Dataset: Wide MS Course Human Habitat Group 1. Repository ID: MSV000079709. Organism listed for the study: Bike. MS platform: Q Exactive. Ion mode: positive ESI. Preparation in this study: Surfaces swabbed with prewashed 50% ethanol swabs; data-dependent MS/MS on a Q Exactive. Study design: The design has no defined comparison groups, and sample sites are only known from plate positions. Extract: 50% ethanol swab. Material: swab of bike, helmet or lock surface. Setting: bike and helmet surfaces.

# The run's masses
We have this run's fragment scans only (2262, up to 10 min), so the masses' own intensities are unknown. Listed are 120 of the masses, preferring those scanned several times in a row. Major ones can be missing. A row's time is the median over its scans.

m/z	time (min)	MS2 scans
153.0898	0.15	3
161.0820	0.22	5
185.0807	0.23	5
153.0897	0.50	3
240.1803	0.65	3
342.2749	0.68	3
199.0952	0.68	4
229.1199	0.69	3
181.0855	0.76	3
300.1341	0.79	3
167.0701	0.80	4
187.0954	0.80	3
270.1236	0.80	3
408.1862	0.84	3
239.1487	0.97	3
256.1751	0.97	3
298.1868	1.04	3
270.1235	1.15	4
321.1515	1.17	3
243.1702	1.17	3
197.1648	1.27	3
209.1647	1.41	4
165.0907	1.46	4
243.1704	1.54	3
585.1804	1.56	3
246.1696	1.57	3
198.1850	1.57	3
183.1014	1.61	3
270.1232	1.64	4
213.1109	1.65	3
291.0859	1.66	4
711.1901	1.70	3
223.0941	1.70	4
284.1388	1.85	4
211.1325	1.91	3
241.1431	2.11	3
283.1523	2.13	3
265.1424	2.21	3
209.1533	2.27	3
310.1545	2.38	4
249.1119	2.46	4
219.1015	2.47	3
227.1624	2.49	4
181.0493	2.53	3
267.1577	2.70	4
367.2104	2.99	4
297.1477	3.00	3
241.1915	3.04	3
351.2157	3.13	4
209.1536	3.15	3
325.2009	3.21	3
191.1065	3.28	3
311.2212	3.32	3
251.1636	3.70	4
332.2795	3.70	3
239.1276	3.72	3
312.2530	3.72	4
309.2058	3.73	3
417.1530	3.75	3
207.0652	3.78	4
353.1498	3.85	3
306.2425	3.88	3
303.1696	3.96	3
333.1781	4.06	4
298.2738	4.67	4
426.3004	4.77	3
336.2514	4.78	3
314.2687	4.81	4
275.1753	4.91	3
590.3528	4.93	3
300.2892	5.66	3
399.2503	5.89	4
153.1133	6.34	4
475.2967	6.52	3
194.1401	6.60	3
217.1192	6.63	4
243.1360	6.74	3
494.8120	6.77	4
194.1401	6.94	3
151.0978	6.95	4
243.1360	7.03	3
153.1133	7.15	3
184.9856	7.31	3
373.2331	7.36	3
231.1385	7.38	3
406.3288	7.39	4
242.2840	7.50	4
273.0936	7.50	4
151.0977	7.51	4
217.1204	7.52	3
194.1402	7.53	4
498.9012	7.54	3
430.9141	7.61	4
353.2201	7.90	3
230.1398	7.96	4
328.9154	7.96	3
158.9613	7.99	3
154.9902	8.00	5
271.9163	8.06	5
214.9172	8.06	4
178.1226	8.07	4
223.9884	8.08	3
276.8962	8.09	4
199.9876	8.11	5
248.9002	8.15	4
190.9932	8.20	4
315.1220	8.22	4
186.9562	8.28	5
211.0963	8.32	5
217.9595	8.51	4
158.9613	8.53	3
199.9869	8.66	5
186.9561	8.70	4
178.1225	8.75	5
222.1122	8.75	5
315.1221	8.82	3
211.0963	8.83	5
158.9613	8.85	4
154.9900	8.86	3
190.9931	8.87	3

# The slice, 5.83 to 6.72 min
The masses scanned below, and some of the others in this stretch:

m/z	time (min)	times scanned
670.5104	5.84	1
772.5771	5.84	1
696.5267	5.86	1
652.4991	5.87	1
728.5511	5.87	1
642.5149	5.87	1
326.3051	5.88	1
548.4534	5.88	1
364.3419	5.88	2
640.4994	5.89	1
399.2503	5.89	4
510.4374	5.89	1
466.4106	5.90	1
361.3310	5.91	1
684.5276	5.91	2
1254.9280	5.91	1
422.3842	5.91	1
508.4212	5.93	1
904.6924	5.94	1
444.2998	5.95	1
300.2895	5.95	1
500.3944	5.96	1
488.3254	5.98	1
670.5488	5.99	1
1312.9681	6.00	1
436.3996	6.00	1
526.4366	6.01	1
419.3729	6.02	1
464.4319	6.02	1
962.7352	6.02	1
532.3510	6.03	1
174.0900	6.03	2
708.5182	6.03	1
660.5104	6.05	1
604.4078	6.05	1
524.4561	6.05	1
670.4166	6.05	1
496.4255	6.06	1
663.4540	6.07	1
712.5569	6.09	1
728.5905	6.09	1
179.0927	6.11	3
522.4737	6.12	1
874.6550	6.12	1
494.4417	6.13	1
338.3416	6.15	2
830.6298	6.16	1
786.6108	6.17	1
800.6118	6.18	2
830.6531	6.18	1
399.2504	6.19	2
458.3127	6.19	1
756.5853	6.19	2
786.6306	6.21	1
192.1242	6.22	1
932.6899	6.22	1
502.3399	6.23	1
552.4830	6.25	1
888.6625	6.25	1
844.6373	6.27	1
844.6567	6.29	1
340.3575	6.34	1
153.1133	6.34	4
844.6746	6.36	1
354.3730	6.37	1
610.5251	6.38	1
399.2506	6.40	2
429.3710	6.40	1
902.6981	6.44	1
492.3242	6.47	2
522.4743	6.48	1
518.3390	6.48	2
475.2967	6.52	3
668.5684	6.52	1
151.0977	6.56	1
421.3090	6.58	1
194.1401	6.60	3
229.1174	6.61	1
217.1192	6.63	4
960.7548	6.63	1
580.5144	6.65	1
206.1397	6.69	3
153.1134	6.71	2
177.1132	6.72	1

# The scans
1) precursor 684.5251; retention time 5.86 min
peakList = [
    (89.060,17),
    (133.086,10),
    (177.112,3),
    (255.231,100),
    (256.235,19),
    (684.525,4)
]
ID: Ion formula probably C35H74NO11+. Another ion of the same compound would help confirm this.
Annotated peaks: 684.525 precursor | 255.231 C16H31O2+ | 133.086 C6H13O3+ | 89.060 C4H9O2+

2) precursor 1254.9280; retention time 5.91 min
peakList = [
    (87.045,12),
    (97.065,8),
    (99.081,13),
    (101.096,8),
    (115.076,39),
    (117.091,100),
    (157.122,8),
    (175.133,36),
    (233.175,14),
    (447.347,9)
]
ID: [M+NH4]+ of C63H128O22, probably CC(O)COC(C)COC(C)COC(C)COC(C)COC(C)COC(C)COC(C)COC(C)COC(C)COC(C)COC(C)COC(C)COC(C)COC(C)COC(C)COC(C)COC(C)COC(C)COC(C)COC(C)CO.
Chance of each structure for C63H128O22 [M+NH4]+: CC(O)COC(C)COC(C)COC(C)COC(C)COC(C)COC(C)COC(C)COC(C)COC(C)COC(C)COC(C)COC(C)COC(C)COC(C)COC(C)COC(C)COC(C)COC(C)COC(C)COC(C)CO, p=0.77 | none of these, p=0.23
Annotated peaks: 447.347 C28H47O4+ | 233.175 C12H25O4+ | 175.133 C9H19O3+ | 157.122 C9H17O2+ | 117.091 C6H13O2+ | 115.076 C6H11O2+ | 101.096 C6H13O+ | 99.081 C6H11O+ | 97.065 C6H9O+ | 87.045 C4H7O2+

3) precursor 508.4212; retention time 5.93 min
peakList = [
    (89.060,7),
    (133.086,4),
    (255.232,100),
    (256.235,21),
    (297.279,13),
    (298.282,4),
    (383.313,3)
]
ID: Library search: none. Formula candidates: C27H58NO7+, score 0.43. Fragments with one fitting formula: 89.060 C4H9O2+.

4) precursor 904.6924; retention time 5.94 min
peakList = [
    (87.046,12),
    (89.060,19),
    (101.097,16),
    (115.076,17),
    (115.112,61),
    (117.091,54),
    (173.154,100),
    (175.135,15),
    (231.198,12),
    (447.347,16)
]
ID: Ion formula probably C46H98NO15+.
Chance of each structure for C46H94O15 [M+NH4]+: CCCCOCC(C)OCC(C)OCC(C)OCC(C)OCC(C)OCC(C)OCC(C)OCC(C)OCC(C)OCC(C)OCC(C)OCC(C)OCC(C)OCC(C)O, p=0.43 | CCCCOC(C)COC(C)COC(C)COC(C)COC(C)COC(C)COC(C)COC(C)COC(C)COC(C)COC(C)COC(C)COC(C)COC(C)CO, p=0.09 | none of these, p=0.48
Annotated peaks: 447.347 C28H47O4+ | 231.198 C16H25N+• | 175.135 C12H17N+• | 173.154 C10H21O2+ | 117.091 C6H13O2+ | 115.112 C7H15O+ | 115.076 C6H11O2+ | 89.060 C4H9O2+

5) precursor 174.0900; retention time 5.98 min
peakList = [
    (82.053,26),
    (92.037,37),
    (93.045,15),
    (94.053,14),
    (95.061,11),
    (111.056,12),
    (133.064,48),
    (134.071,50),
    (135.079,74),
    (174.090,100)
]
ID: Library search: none. No confident formula. Fragments with one fitting formula: 134.071 C7H8N3+, 95.061 C5H7N2+.

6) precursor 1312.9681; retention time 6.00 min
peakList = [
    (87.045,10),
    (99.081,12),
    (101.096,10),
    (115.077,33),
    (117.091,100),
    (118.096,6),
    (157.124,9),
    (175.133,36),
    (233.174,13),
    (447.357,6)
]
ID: Tentatively CC(O)COC(C)COC(C)COC(C)COC(C)COC(C)COC(C)COC(C)COC(C)COC(C)COC(C)COC(C)COC(C)COC(C)COC(C)COC(C)COC(C)COC(C)COC(C)COC(C)COC(C)COC(C)CO (C66H134O23, [M+NH4]+).
Chance of each structure for C66H134O23 [M+NH4]+: CC(O)COC(C)COC(C)COC(C)COC(C)COC(C)COC(C)COC(C)COC(C)COC(C)COC(C)COC(C)COC(C)COC(C)COC(C)COC(C)COC(C)COC(C)COC(C)COC(C)COC(C)COC(C)CO, p=0.64 | none of these, p=0.36
Annotated peaks: 233.174 C12H25O4+ | 175.133 C9H19O3+ | 117.091 C6H13O2+ | 101.096 C6H13O+ | 99.081 C6H11O+

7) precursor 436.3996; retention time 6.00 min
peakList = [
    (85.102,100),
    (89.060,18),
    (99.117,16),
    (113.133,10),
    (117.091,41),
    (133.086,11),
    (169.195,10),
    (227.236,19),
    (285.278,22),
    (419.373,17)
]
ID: [M+NH4]+ of C24H50O5; a weak lead is 2-[2-[2-(2-hexadecoxyethoxy)ethoxy]ethoxy]ethanol, CCCCCCCCCCCCCCCCOCCOCCOCCOCCO or something close to it.
Chance of each structure for C24H50O5 [M+NH4]+: 2-[2-[2-(2-hexadecoxyethoxy)ethoxy]ethoxy]ethanol, CCCCCCCCCCCCCCCCOCCOCCOCCOCCO, p=0.43 | CCCCCCCCCCCCOCC(C)OCC(C)OCC(C)OCC(C)O, p=0.08 | CCCCCCCCCCCCCCCOCC(C)OCCOCCOCCO (in silico), p=0.03 | none of these, p=0.46
Annotated peaks: 419.373 C24H51O5+ (loss of NH3) | 227.236 C15H31O+ | 169.195 C12H25+ | 117.091 C6H13O2+ | 113.133 C8H17+ | 99.117 C7H15+ | 85.102 C6H13+

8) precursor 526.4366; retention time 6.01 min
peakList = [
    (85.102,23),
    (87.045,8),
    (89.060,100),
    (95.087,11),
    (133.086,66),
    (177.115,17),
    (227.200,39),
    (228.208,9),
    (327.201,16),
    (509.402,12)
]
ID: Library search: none. No confident formula. Fragments with one fitting formula: 133.086 C6H13O3+, 89.060 C4H9O2+, 87.045 C4H7O2+, 85.102 C6H13+. Commonly read as 133.086 (polyethylene glycol unit), 89.060 (polyethylene glycol unit), though other structures fit.

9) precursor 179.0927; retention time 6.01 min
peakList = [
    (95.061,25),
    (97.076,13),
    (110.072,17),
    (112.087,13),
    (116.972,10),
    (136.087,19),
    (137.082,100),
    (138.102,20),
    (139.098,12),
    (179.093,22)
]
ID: Ion C8H11N4O+, likely [M+H]+ of C8H10N4O; structure open.
Annotated peaks: 179.093 precursor | 137.082 C6H9N4+ (loss of C2H2O) | 136.087 C7H10N3+ (loss of HNCO) | 112.087 C5H10N3+ (loss of C3HNO) | 110.072 C5H8N3+ (loss of C3H3NO) | 97.076 C5H9N2+ (loss of C3H2N2O) | 95.061 C5H7N2+ (loss of C3H4N2O)

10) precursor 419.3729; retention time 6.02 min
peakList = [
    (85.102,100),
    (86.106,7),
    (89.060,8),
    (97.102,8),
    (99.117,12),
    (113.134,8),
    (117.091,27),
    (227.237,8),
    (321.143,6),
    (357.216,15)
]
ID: Appears at about the same time as scan 7, and the two masses fit one molecule, C24H50O5, as [M+NH4]+ there and [M+H]+ here. So this ion is probably C24H51O5+.
Annotated peaks: 227.237 C15H31O+ | 117.091 C6H13O2+ | 99.117 C7H15+ | 97.102 C7H13+ | 85.102 C6H13+

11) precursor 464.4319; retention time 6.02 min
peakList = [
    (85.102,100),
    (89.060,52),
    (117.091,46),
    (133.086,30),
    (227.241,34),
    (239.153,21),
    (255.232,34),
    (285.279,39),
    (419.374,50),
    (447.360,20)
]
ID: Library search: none. No confident formula. Mass differences fit C2H7N to 419.374. Fragments with one fitting formula: 133.086 C6H13O3+, 117.091 C6H13O2+, 89.060 C4H9O2+, 85.102 C6H13+. Commonly read as 133.086 (polyethylene glycol unit), 89.060 (polyethylene glycol unit), though other structures fit.

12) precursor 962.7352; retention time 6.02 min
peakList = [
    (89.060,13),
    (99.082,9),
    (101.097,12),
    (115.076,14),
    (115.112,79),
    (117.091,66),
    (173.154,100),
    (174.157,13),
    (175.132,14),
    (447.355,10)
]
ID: Ion formula probably C49H104NO16+.
Chance of each structure for C49H100O16 [M+NH4]+: CCCCOCC(C)OCC(C)OCC(C)OCC(C)OCC(C)OCC(C)OCC(C)OCC(C)OCC(C)OCC(C)OCC(C)OCC(C)OCC(C)OCC(C)OCC(C)O (in silico), p=0.13 | none of these, p=0.87
Annotated peaks: 175.132 C9H19O3+ | 173.154 C10H21O2+ | 117.091 C6H13O2+ | 115.112 C7H15O+ | 115.076 C6H11O2+ | 89.060 C4H9O2+

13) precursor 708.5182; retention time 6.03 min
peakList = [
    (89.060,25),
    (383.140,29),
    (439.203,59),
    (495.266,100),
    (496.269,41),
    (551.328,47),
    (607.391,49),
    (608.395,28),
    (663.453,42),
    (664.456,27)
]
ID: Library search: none. No confident formula. Fragments with one fitting formula: 89.060 C4H9O2+. Commonly read as 89.060 (polyethylene glycol unit), though other structures fit.

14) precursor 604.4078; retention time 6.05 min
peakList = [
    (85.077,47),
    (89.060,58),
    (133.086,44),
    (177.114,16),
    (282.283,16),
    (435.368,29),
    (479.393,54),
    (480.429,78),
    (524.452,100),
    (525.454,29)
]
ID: Ion formula probably C28H62NO10S+. This spectrum alone may not be enough to confirm it.

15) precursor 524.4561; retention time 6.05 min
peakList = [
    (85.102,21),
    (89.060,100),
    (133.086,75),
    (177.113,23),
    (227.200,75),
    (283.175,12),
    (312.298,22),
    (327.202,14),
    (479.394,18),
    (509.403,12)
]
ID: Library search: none. No confident formula. Fragments with one fitting formula: 133.086 C6H13O3+, 89.060 C4H9O2+, 85.102 C6H13+. Commonly read as 133.086 (polyethylene glycol unit), 89.060 (polyethylene glycol unit), though other structures fit.

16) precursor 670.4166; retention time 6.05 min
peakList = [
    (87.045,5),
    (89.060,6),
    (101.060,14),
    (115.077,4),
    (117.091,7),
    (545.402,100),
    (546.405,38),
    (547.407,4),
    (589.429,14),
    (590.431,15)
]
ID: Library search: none. No confident formula. Fragments with one fitting formula: 117.091 C6H13O2+, 101.060 C5H9O2+, 89.060 C4H9O2+.

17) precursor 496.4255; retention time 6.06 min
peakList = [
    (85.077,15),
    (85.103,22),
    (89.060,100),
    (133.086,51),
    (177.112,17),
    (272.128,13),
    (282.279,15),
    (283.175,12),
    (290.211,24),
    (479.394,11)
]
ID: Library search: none. No confident formula. Fragments with one fitting formula: 133.086 C6H13O3+, 89.060 C4H9O2+, 85.077 C4H9N2+. Commonly read as 133.086 (polyethylene glycol unit), 89.060 (polyethylene glycol unit), though other structures fit.

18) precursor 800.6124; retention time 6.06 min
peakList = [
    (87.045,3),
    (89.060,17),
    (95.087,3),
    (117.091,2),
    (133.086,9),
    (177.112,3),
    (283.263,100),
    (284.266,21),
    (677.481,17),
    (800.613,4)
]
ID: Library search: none. No confident formula. Fragments with one fitting formula: 133.086 C6H13O3+, 89.060 C4H9O2+. Commonly read as 89.060 (polyethylene glycol unit), though other structures fit.

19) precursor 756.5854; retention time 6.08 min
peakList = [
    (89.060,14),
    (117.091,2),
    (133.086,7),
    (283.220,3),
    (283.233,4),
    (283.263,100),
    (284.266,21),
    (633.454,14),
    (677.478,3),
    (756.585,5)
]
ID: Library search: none. No confident formula. Fragments with one fitting formula: 133.086 C6H13O3+, 89.060 C4H9O2+.

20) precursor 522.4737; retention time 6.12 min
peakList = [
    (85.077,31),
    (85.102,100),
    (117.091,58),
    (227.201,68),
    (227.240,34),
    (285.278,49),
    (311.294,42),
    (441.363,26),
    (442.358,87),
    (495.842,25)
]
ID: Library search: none. No confident formula. Fragments with one fitting formula: 117.091 C6H13O2+, 85.102 C6H13+.

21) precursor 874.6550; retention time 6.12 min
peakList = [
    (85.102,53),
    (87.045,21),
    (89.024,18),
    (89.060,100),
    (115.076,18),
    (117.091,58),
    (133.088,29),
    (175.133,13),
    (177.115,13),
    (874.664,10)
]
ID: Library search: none. No confident formula. Fragments with one fitting formula: 117.091 C6H13O2+, 115.076 C6H11O2+, 89.060 C4H9O2+, 89.024 C3H5O3+, 87.045 C4H7O2+, 85.102 C6H13+. Commonly read as 89.060 (polyethylene glycol unit), though other structures fit.

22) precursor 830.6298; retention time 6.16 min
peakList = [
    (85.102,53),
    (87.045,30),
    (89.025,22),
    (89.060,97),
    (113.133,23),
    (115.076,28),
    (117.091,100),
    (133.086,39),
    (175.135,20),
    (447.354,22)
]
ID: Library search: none. No confident formula. Fragments with one fitting formula: 117.091 C6H13O2+, 115.076 C6H11O2+, 113.133 C8H17+, 89.060 C4H9O2+, 87.045 C4H7O2+, 85.102 C6H13+. Commonly read as 89.060 (polyethylene glycol unit), though other structures fit.

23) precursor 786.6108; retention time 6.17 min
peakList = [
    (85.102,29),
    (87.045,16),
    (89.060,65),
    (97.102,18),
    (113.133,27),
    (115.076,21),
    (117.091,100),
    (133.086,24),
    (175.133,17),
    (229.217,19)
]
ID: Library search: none. No confident formula. Fragments with one fitting formula: 133.086 C6H13O3+, 117.091 C6H13O2+, 115.076 C6H11O2+, 113.133 C8H17+, 97.102 C7H13+, 89.060 C4H9O2+, 87.045 C4H7O2+, 85.102 C6H13+. Commonly read as 133.086 (polyethylene glycol unit), 89.060 (polyethylene glycol unit), though other structures fit.

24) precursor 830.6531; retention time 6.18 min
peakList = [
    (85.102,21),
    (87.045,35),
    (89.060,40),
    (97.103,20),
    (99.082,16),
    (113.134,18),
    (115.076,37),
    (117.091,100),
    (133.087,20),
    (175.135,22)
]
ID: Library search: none. No confident formula. Fragments with one fitting formula: 117.091 C6H13O2+, 115.076 C6H11O2+, 89.060 C4H9O2+, 87.045 C4H7O2+. Commonly read as 89.060 (polyethylene glycol unit), though other structures fit.

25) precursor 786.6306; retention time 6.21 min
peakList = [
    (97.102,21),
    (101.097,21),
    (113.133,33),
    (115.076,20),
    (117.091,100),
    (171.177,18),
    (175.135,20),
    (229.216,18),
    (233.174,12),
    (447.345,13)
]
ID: Ion C41H88NO12+, likely [M+NH4]+ of C41H84O12; structure open.
Chance of each structure for C41H84O12 [M+NH4]+: CCCCCCCCOCC(C)OCC(C)OCC(C)OCC(C)OCC(C)OCC(C)OCC(C)OCC(C)OCC(C)OCC(C)OCC(C)O (in silico), p=0.12 | none of these, p=0.88
Annotated peaks: 233.174 C12H25O4+ | 229.216 C14H29O2+ | 175.135 C12H17N+• | 117.091 C6H13O2+ | 115.076 C6H11O2+ | 113.133 C8H17+ | 101.097 C6H13O+ | 97.102 C7H13+

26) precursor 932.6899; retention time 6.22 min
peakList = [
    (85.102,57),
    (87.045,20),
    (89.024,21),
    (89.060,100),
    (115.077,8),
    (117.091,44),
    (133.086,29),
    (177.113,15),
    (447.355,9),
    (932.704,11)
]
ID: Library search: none. No confident formula. Fragments with one fitting formula: 133.086 C6H13O3+, 117.091 C6H13O2+, 89.060 C4H9O2+, 89.024 C3H5O3+, 87.045 C4H7O2+, 85.102 C6H13+. Commonly read as 133.086 (polyethylene glycol unit), 89.060 (polyethylene glycol unit), though other structures fit.

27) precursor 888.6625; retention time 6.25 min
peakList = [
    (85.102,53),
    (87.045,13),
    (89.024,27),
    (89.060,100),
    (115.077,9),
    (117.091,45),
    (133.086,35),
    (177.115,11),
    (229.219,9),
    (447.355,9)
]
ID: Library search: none. No confident formula. Fragments with one fitting formula: 133.086 C6H13O3+, 117.091 C6H13O2+, 89.060 C4H9O2+, 89.024 C3H5O3+, 87.045 C4H7O2+, 85.102 C6H13+. Commonly read as 133.086 (polyethylene glycol unit), 89.060 (polyethylene glycol unit), though other structures fit.

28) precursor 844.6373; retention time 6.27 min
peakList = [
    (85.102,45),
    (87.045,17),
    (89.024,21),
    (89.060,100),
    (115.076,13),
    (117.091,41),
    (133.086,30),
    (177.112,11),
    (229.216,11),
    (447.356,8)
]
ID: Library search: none. No confident formula. Fragments with one fitting formula: 133.086 C6H13O3+, 117.091 C6H13O2+, 115.076 C6H11O2+, 89.060 C4H9O2+, 89.024 C3H5O3+, 87.045 C4H7O2+, 85.102 C6H13+. Commonly read as 133.086 (polyethylene glycol unit), 89.060 (polyethylene glycol unit), though other structures fit.

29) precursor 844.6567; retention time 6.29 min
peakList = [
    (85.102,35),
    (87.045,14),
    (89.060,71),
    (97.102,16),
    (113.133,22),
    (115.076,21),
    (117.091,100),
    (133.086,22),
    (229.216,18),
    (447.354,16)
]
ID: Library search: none. No confident formula. Fragments with one fitting formula: 133.086 C6H13O3+, 117.091 C6H13O2+, 115.076 C6H11O2+, 113.133 C8H17+, 89.060 C4H9O2+, 85.102 C6H13+. Commonly read as 133.086 (polyethylene glycol unit), 89.060 (polyethylene glycol unit), though other structures fit.

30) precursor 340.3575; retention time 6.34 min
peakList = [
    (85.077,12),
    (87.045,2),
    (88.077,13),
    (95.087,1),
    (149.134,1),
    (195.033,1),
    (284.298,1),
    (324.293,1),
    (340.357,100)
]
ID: Ion formula C22H46NO+; adduct and structure open. This scan alone may not settle the call.

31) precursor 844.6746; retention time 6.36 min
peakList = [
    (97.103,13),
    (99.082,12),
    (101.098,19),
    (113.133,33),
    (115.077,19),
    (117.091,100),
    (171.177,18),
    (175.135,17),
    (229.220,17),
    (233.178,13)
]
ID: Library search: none. No confident formula. Fragments with one fitting formula: 117.091 C6H13O2+, 113.133 C8H17+.

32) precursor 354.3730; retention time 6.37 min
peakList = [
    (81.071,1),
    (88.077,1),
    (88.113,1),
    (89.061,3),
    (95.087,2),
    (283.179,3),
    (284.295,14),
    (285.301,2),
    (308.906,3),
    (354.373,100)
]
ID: Ion C23H48NO+, likely [M+H]+ of C23H47NO; structure open.
Chance of each structure for C23H47NO [M+H]+: N-(3-methylbutyl)octadecanamide, CCCCCCCCCCCCCCCCCC(=O)NCCC(C)C, p=0.07 | amylamine-C18:0, CCCCCCCCCCCCCCCCCC(=O)NCCCCC, p=0.05 | CCCCCCCCCCCCCCCCCC(=O)NCC(C)CC (in silico), p=0.04 | none of these, p=0.84
Annotated peaks: 354.373 precursor | 284.295 C18H38NO+ (loss of C5H10)

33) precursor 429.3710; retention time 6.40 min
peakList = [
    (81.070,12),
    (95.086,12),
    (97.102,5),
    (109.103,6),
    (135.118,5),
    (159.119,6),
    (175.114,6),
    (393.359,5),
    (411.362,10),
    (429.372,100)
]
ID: Ion formula C29H49O2+; adduct and structure open. This scan alone may not settle the call.

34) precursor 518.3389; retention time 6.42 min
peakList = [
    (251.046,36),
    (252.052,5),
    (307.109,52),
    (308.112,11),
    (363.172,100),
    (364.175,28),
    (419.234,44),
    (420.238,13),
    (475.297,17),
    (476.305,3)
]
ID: Ion formula probably C30H49NO4P+.
Annotated peaks: 475.297 C28H44O4P+ (loss of C2H5N) | 419.234 C24H36O4P+ (loss of C6H13N) | 363.172 C20H28O4P+ | 307.109 C16H20O4P+ | 251.046 C12H12O4P+

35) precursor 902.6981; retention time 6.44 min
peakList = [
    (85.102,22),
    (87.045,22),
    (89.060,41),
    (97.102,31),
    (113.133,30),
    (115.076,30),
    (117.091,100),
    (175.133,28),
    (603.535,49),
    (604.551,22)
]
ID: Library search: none. No confident formula. Fragments with one fitting formula: 117.091 C6H13O2+, 115.076 C6H11O2+, 113.133 C8H17+, 97.102 C7H13+, 89.060 C4H9O2+. Commonly read as 89.060 (polyethylene glycol unit), though other structures fit.

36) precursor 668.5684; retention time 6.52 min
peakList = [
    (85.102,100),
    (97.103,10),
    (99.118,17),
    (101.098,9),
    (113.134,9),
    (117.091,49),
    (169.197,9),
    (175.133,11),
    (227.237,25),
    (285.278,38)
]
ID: Ion C36H78NO9+, likely [M+NH4]+ of C36H74O9; structure open. This scan alone may not settle the call.
Chance of each structure for C36H74O9 [M+NH4]+: CCCCCCCCCCOCCOCCOCCOCCOCCOCCOCCOCCOCCCCCCCCCC, p=0.19 | CCCCCCCCCCCCCCCCCCCCOCCOCCOCCOCCOCCOCCOCCOCCO (in silico), p=0.05 | none of these, p=0.76
Annotated peaks: 285.278 C18H37O2+ | 227.237 C15H31O+ | 175.133 C9H19O3+ | 117.091 C6H13O2+ | 85.102 C6H13+

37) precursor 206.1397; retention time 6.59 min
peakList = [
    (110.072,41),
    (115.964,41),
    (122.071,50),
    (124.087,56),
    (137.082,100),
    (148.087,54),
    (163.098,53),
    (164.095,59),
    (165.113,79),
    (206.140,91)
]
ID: Ion formula probably C10H16N5+.
Annotated peaks: 206.140 precursor | 165.113 C8H13N4+ (loss of C2H3N) | 163.098 C8H11N4+ (loss of C2H5N) | 148.087 C8H10N3+ (loss of C2H6N2) | 137.082 C6H9N4+ (loss of C4H7N) | 124.087 C6H10N3+ (loss of C4H6N2) | 122.071 C6H8N3+ (loss of C4H8N2) | 110.072 C5H8N3+ (loss of C5H8N2)

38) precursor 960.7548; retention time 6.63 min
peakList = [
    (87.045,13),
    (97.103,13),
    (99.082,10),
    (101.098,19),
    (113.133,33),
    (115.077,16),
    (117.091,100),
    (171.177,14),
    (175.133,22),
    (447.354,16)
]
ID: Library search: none. No confident formula. Fragments with one fitting formula: 117.091 C6H13O2+, 113.133 C8H17+.

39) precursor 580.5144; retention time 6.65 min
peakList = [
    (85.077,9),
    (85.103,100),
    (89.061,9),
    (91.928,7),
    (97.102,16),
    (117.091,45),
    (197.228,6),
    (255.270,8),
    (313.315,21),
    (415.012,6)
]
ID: Ion formula probably C32H70NO7+. This scan alone may not settle the call.

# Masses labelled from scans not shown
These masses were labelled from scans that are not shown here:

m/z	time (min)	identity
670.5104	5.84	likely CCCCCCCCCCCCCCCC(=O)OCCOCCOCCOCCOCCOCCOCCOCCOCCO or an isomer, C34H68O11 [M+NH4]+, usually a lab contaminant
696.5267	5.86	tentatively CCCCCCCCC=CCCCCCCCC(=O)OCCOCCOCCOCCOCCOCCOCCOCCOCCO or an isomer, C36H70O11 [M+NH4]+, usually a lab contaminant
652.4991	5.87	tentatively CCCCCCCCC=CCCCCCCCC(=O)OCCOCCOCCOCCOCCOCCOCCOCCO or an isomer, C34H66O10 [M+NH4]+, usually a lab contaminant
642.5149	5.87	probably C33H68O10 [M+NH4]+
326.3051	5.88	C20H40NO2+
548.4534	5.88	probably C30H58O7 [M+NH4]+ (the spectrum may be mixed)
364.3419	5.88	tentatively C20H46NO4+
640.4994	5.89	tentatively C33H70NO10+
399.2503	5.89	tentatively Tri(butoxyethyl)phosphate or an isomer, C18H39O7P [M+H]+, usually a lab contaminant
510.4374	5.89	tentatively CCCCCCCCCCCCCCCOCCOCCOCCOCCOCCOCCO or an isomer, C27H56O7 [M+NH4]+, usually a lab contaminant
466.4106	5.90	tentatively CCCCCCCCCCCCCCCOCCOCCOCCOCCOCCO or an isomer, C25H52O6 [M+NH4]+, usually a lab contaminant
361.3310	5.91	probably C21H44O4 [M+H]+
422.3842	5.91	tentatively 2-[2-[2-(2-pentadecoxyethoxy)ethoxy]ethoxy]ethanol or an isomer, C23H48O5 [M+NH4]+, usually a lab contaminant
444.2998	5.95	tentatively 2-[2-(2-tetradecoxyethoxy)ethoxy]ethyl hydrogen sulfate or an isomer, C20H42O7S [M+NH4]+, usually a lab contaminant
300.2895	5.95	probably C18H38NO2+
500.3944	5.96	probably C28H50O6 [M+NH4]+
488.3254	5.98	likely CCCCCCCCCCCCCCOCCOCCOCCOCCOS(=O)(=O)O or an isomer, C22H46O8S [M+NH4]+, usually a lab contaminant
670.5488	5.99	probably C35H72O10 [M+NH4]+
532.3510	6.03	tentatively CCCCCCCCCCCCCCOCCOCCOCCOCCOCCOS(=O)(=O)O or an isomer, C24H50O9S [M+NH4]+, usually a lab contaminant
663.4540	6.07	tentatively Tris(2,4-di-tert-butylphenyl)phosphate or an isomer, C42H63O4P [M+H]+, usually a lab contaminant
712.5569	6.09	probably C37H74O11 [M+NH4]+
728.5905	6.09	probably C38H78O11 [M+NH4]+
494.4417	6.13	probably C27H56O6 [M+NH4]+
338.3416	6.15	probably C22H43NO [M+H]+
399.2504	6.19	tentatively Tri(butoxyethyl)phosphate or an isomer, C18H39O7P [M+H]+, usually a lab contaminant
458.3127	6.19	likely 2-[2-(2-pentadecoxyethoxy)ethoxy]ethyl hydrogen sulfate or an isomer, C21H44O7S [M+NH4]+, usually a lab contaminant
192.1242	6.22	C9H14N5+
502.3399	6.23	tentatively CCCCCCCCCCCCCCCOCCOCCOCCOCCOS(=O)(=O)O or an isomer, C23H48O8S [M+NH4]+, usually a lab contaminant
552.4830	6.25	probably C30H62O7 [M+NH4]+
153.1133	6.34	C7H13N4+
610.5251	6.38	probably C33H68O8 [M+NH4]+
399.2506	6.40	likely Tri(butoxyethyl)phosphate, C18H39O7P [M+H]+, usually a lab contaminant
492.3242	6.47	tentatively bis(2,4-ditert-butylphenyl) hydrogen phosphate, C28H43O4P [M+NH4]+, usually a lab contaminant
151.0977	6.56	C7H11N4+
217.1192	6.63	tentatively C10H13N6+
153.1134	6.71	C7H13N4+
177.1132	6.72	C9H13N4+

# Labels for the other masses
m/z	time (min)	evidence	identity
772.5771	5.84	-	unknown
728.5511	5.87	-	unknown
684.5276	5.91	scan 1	tentatively C35H74NO11+
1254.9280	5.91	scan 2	likely CC(O)COC(C)COC(C)COC(C)COC(C)COC(C)COC(C)COC(C)COC(C)COC(C)COC(C)COC(C)COC(C)COC(C)COC(C)COC(C)COC(C)COC(C)COC(C)COC(C)COC(C)CO, C63H128O22 [M+NH4]+, usually a lab contaminant
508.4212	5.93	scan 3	unknown
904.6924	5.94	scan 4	tentatively C46H98NO15+
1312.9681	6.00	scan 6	tentatively CC(O)COC(C)COC(C)COC(C)COC(C)COC(C)COC(C)COC(C)COC(C)COC(C)COC(C)COC(C)COC(C)COC(C)COC(C)COC(C)COC(C)COC(C)COC(C)COC(C)COC(C)COC(C)CO, C66H134O23 [M+NH4]+, usually a lab contaminant
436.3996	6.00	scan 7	tentatively 2-[2-[2-(2-hexadecoxyethoxy)ethoxy]ethoxy]ethanol or an isomer, C24H50O5 [M+NH4]+, usually a lab contaminant
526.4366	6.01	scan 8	unknown
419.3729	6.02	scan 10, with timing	probably [M+H]+ of the molecule that gives 436.3996 (C24H50O5), usually a lab contaminant
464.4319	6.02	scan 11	unknown
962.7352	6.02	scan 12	tentatively C49H104NO16+
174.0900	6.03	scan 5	unknown
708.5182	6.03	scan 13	unknown
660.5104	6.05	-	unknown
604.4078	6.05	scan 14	tentatively C28H62NO10S+
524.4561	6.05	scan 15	unknown
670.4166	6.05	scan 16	unknown
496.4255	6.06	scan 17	unknown
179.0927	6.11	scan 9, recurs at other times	probably C8H10N4O [M+H]+ (perhaps background, or a peak's tail)
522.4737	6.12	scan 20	unknown
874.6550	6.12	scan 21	unknown
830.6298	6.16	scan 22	unknown
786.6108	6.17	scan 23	unknown
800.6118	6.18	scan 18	unknown
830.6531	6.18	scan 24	unknown
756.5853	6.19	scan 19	unknown
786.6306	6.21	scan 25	probably C41H84O12 [M+NH4]+
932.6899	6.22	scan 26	unknown
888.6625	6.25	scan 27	unknown
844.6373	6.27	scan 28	unknown
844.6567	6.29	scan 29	unknown
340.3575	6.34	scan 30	probably C22H46NO+
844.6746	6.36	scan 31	unknown
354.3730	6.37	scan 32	probably C23H47NO [M+H]+
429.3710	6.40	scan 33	probably C29H49O2+
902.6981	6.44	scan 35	unknown
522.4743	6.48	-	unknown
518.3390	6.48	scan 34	tentatively C30H49NO4P+
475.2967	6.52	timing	probably [M+H]+ of the molecule that gives 492.3242 (C28H43O4P), usually a lab contaminant
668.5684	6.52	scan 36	probably C36H74O9 [M+NH4]+
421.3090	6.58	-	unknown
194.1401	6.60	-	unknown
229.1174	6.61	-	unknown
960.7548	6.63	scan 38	unknown
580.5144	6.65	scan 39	tentatively C32H70NO7+
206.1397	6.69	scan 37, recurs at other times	tentatively C10H16N5+ (perhaps background, or a peak's tail)

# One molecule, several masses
- At 6.00 min, 2 masses probably come from one molecule, tentatively 2-[2-[2-(2-hexadecoxyethoxy)ethoxy]ethoxy]ethanol or an isomer (C24H50O5), usually a lab contaminant: 436.3996 [M+NH4]+ and 419.3729 [M+H]+.
- At 6.47 min, 2 masses probably come from one molecule, tentatively bis(2,4-ditert-butylphenyl) hydrogen phosphate (C28H43O4P), usually a lab contaminant: 492.3242 [M+NH4]+ and 475.2967 [M+H]+.